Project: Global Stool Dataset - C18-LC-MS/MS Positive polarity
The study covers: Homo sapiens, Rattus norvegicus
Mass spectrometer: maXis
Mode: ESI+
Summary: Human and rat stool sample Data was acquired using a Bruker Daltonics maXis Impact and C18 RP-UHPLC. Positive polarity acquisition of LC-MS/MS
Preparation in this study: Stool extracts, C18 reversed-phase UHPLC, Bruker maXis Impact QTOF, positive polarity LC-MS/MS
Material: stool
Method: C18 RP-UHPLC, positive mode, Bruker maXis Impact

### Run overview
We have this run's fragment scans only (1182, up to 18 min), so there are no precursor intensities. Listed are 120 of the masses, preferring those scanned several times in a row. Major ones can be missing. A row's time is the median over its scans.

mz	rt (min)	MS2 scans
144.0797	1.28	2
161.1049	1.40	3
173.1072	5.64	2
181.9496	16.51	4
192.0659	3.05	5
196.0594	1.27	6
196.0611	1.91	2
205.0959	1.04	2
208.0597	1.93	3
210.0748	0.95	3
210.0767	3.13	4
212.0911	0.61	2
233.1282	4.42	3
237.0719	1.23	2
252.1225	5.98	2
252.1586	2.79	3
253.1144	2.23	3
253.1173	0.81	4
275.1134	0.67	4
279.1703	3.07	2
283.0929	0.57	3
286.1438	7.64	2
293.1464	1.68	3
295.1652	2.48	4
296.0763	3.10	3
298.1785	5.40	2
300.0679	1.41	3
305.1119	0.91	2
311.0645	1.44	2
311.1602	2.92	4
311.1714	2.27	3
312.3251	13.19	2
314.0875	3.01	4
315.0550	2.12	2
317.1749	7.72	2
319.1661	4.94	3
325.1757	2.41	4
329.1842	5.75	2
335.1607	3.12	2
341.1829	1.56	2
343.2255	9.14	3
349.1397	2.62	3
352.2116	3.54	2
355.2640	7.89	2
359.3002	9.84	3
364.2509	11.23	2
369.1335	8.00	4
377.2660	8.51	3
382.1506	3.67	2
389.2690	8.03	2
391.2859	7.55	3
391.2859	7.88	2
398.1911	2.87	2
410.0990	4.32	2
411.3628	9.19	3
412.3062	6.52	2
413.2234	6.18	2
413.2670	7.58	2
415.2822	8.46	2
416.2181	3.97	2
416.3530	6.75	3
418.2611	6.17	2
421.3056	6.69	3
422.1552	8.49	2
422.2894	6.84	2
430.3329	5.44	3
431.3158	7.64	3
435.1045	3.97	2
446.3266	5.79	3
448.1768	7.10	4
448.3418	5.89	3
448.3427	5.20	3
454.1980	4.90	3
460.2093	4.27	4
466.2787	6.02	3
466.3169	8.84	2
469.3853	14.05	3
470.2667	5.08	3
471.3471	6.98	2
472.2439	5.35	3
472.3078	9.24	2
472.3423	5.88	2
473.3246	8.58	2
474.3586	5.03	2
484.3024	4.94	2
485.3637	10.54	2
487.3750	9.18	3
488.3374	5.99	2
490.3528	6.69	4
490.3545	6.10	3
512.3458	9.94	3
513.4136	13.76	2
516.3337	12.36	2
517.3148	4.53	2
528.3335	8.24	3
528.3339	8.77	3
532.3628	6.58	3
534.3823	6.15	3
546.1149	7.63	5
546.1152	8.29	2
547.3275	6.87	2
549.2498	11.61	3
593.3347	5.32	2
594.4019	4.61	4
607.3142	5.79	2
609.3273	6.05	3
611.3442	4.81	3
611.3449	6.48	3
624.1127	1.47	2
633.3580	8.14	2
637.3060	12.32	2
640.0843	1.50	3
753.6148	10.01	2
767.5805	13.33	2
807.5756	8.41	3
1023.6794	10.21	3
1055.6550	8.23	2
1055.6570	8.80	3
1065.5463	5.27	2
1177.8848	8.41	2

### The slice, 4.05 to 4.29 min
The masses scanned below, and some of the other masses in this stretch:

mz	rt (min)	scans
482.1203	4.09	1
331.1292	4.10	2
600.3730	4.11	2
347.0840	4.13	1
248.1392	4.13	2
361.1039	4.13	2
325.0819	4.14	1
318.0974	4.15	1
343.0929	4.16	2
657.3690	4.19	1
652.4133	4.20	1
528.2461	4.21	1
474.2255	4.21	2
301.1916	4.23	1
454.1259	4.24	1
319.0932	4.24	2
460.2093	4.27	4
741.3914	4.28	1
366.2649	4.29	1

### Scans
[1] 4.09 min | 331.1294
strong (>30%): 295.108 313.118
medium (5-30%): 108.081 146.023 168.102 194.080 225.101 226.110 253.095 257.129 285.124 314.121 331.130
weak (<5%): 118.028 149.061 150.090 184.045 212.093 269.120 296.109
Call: Likely formula C17H18N2O5 ([M+H]+, ion C17H19N2O5+).
Peak assignments:
  m/z 108.081 C7H10N+
  m/z 118.028 C7H4NO+
  m/z 150.090 C9H12NO+
  m/z 168.102 C9H14NO2+
  m/z 194.080 C10H12NO3+
  m/z 212.093 C10H14NO4+
  m/z 225.101 C14H13N2O+
  m/z 253.095 C15H13N2O2+ loss of C2H6O3
  m/z 257.129 C15H17N2O2+ loss of C2H2O3
  m/z 285.124 C16H17N2O3+ loss of CH2O2
  m/z 295.108 C17H15N2O3+ loss of 2 H2O
  m/z 313.118 C17H17N2O4+ loss of H2O
  m/z 331.130 precursor

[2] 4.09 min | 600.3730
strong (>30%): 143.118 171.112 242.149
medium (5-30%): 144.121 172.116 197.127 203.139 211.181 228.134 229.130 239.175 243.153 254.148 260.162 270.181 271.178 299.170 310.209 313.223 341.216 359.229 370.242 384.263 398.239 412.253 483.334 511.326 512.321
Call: Likely formula C27H49N7O8 ([M+H]+, ion C27H50N7O8+).
Peak assignments:
  m/z 143.118 C7H15N2O+
  m/z 171.112 C8H15N2O2+
  m/z 203.139 C9H19N2O3+
  m/z 211.181 C12H23N2O+
  m/z 228.134 C10H18N3O3+
  m/z 229.130 C9H17N4O3+
  m/z 239.175 C13H23N2O2+
  m/z 242.149 C11H20N3O3+
  m/z 270.181 C13H24N3O3+
  m/z 310.209 C11H28N5O5+
  m/z 313.223 C15H29N4O3+
  m/z 398.239 C18H32N5O5+
  m/z 483.334 C21H47N4O8+
  m/z 512.321 C23H42N7O6+ loss of C4H8O2

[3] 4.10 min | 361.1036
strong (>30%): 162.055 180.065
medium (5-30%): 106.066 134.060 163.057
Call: Likely formula C17H16N2O7 ([M+H]+, ion C17H17N2O7+).
Peak assignments:
  m/z 106.066 C7H8N+
  m/z 134.060 C8H8NO+
  m/z 162.055 C9H8NO2+
  m/z 180.065 C9H10NO3+

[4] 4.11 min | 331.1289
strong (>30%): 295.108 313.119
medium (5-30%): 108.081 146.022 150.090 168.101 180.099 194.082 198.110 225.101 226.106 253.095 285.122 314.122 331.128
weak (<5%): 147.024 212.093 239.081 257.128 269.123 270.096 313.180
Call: Likely formula C17H18N2O5 ([M+H]+, ion C17H19N2O5+).
Peak assignments:
  m/z 108.081 C7H10N+
  m/z 150.090 C9H12NO+
  m/z 168.101 C9H14NO2+
  m/z 194.082 C10H12NO3+
  m/z 225.101 C14H13N2O+
  m/z 226.106 C11H16NO4+
  m/z 239.081 C14H11N2O2+ loss of C3H8O3
  m/z 253.095 C15H13N2O2+ loss of C2H6O3
  m/z 257.128 C15H17N2O2+ loss of C2H2O3
  m/z 285.122 C16H17N2O3+ loss of CH2O2
  m/z 295.108 C17H15N2O3+ loss of 2 H2O
  m/z 313.119 C17H17N2O4+ loss of H2O
  m/z 331.128 precursor

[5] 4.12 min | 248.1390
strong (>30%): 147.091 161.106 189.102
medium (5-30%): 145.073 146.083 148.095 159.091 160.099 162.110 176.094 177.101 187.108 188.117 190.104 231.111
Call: Likely formula C13H17N3O2 ([M+H]+, ion C13H18N3O2+).
Peak assignments:
  m/z 147.091 C9H11N2+
  m/z 159.091 C10H11N2+ loss of C3H7NO2
  m/z 161.106 C10H13N2+ loss of C3H5NO2
  m/z 177.101 C10H13N2O+ loss of C3H5NO
  m/z 188.117 C11H14N3+ loss of C2H4O2
  m/z 189.102 C11H13N2O+ loss of C2H5NO
  m/z 231.111 C13H15N2O2+ loss of NH3

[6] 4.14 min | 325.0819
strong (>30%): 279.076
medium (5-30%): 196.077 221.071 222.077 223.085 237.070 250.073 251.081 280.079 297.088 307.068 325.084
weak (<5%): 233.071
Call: The ion is C17H13N2O5+.
Peak assignments:
  m/z 221.071 C14H9N2O+
  m/z 223.085 C14H11N2O+
  m/z 233.071 C15H9N2O+ loss of C2H4O4
  m/z 251.081 C15H11N2O2+ loss of C2H2O3
  m/z 279.076 C16H11N2O3+ loss of CH2O2
  m/z 297.088 C16H13N2O4+ loss of CO
  m/z 307.068 C17H11N2O4+ loss of H2O
  m/z 325.084 precursor

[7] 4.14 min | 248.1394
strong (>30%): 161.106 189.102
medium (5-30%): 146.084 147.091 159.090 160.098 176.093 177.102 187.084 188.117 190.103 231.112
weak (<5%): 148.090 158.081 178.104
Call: Likely formula C13H17N3O2 ([M+H]+, ion C13H18N3O2+).
Peak assignments:
  m/z 147.091 C9H11N2+
  m/z 159.090 C10H11N2+ loss of C3H7NO2
  m/z 161.106 C10H13N2+ loss of C3H5NO2
  m/z 177.102 C10H13N2O+ loss of C3H5NO
  m/z 188.117 C11H14N3+ loss of C2H4O2
  m/z 189.102 C11H13N2O+ loss of C2H5NO
  m/z 231.112 C13H15N2O2+ loss of NH3

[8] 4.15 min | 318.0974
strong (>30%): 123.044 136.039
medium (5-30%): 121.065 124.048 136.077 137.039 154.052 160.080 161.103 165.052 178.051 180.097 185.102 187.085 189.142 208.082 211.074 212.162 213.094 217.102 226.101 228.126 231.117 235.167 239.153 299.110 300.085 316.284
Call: Likely formula C16H15NO6 ([M+H]+, ion C16H16NO6+).
Peak assignments:
  m/z 121.065 C8H9O+
  m/z 123.044 C7H7O2+
  m/z 136.039 C7H6NO2+
  m/z 178.051 C9H8NO3+
  m/z 211.074 C14H11O2+
  m/z 300.085 C16H14NO5+ loss of H2O
Structure candidates for C16H15NO6 [M+H]+, most likely first:
  O=C(CCc1ccc(O)c(O)c1)Nc1ccc(O)cc1C(=O)O 0.15
  O=C(CCc1ccc(O)cc1O)Nc1ccc(O)cc1C(=O)O 0.03
  other 0.82

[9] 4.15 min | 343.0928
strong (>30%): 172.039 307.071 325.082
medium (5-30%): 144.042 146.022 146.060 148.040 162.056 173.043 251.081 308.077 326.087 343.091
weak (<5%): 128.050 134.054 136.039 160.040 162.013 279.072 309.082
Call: Likely formula C17H14N2O6 ([M+H]+, ion C17H15N2O6+).
Peak assignments:
  m/z 128.050 C9H6N+
  m/z 136.039 C7H6NO2+
  m/z 146.060 C9H8NO+
  m/z 148.040 C8H6NO2+
  m/z 160.040 C9H6NO2+
  m/z 162.056 C9H8NO2+
  m/z 172.039 C10H6NO2+
  m/z 251.081 C15H11N2O2+ loss of C2H4O4
  m/z 307.071 C17H11N2O4+ loss of 2 H2O
  m/z 325.082 C17H13N2O5+ loss of H2O
  m/z 343.091 precursor

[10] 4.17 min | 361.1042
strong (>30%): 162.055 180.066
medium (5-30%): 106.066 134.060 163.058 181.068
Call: Likely formula C17H16N2O7 ([M+H]+, ion C17H17N2O7+).
Peak assignments:
  m/z 106.066 C7H8N+
  m/z 134.060 C8H8NO+
  m/z 162.055 C9H8NO2+
  m/z 180.066 C9H10NO3+

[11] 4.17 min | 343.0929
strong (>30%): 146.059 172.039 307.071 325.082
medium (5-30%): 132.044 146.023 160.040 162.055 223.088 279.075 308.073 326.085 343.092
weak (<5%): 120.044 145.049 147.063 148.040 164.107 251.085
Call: Likely formula C17H14N2O6 ([M+H]+, ion C17H15N2O6+).
Peak assignments:
  m/z 120.044 C7H6NO+
  m/z 132.044 C8H6NO+
  m/z 145.049 C6H9O4+
  m/z 146.059 C9H8NO+
  m/z 148.040 C8H6NO2+
  m/z 160.040 C9H6NO2+
  m/z 162.055 C9H8NO2+
  m/z 172.039 C10H6NO2+
  m/z 279.075 C16H11N2O3+ loss of CH2O2 + H2O
  m/z 307.071 C17H11N2O4+ loss of 2 H2O
  m/z 325.082 C17H13N2O5+ loss of H2O
  m/z 343.092 precursor

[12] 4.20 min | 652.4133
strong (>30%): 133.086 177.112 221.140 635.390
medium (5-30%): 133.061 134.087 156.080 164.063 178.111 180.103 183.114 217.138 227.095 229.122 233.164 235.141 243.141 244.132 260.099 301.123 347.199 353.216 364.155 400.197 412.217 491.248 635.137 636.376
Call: Tentative composition C28H62NO15+.

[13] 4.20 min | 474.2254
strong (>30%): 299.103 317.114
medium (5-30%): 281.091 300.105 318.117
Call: The ion is C24H32N3O7+.
Peak assignments:
  m/z 281.091 C16H13N2O3+
  m/z 299.103 C16H15N2O4+
  m/z 317.114 C16H17N2O5+

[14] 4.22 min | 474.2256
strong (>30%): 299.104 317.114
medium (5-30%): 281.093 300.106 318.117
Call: The ion is C24H32N3O7+.
Peak assignments:
  m/z 281.093 C16H13N2O3+

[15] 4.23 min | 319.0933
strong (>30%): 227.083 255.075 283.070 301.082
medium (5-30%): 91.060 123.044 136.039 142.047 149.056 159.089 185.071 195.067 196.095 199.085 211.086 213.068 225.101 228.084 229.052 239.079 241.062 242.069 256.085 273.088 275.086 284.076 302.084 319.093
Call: Likely formula C15H14N2O6 ([M+H]+, ion C15H15N2O6+).
Peak assignments:
  m/z 123.044 C7H7O2+
  m/z 136.039 C7H6NO2+
  m/z 149.056 C4H9N2O4+
  m/z 185.071 C11H9N2O+
  m/z 199.085 C12H11N2O+
  m/z 211.086 C13H11N2O+
  m/z 241.062 C13H9N2O3+ loss of C2H6O3
  m/z 255.075 C14H11N2O3+ loss of CH2O2 + H2O
  m/z 273.088 C14H13N2O4+ loss of CH2O2
  m/z 283.070 C15H11N2O4+ loss of 2 H2O
  m/z 301.082 C15H13N2O5+ loss of H2O
  m/z 319.093 precursor

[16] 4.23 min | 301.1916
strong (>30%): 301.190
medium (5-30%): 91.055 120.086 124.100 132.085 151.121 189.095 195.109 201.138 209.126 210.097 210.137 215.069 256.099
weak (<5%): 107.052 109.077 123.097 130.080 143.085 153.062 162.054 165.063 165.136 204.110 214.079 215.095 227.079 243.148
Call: Tentative composition C18H25N2O2+.

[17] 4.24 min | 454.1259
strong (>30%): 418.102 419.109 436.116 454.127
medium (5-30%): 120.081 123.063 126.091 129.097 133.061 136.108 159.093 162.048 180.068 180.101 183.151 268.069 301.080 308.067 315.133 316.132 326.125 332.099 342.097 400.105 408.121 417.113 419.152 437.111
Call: Precursor loses H2O to 436.116, 2 H2O to 418.102, CH2O2 to 408.121, C6H10O4 to 308.067. Fragments with one fitting formula: 120.081 C8H10N+. Often a marker: 120.081 (phenylalanine immonium); isomers are possible. Ranked ion formulas (unconfirmed): C22H20N3O8+, score 0.27. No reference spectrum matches.

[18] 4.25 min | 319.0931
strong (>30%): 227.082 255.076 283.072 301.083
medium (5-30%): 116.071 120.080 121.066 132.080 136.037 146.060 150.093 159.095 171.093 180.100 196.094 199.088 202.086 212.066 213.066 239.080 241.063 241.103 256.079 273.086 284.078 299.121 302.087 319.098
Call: Likely formula C15H14N2O6 ([M+H]+, ion C15H15N2O6+).
Peak assignments:
  m/z 116.071 C5H10NO2+
  m/z 120.080 C8H10N+
  m/z 132.080 C9H10N+
  m/z 146.060 C9H8NO+
  m/z 171.093 C11H11N2+
  m/z 202.086 C12H12NO2+
  m/z 213.066 C12H9N2O2+
  m/z 227.082 C13H11N2O2+ loss of C2H4O4
  m/z 239.080 C14H11N2O2+ loss of CH4O4
  m/z 255.076 C14H11N2O3+ loss of CH2O2 + H2O
  m/z 273.086 C14H13N2O4+ loss of CH2O2
  m/z 283.072 C15H11N2O4+ loss of 2 H2O
  m/z 301.083 C15H13N2O5+ loss of H2O

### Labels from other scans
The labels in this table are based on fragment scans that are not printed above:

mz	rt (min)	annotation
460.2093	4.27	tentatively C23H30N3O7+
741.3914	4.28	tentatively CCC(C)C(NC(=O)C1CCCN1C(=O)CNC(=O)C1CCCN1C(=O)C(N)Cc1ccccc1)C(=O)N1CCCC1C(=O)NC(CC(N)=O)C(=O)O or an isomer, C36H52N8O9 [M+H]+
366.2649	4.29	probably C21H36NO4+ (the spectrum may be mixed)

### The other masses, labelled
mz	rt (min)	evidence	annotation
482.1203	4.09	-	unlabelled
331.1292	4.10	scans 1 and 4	probably C17H18N2O5 [M+H]+
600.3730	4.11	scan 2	probably C27H49N7O8 [M+H]+
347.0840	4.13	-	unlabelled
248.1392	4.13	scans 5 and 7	probably C13H17N3O2 [M+H]+
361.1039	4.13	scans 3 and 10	probably C17H16N2O7 [M+H]+
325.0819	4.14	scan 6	C17H13N2O5+
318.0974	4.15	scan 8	probably C16H15NO6 [M+H]+
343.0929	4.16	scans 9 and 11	probably C17H14N2O6 [M+H]+
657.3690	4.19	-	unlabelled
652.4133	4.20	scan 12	tentatively C28H62NO15+
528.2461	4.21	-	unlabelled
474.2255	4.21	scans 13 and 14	C24H32N3O7+
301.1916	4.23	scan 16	tentatively C18H25N2O2+
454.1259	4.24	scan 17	unlabelled
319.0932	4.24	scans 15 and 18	probably C15H14N2O6 [M+H]+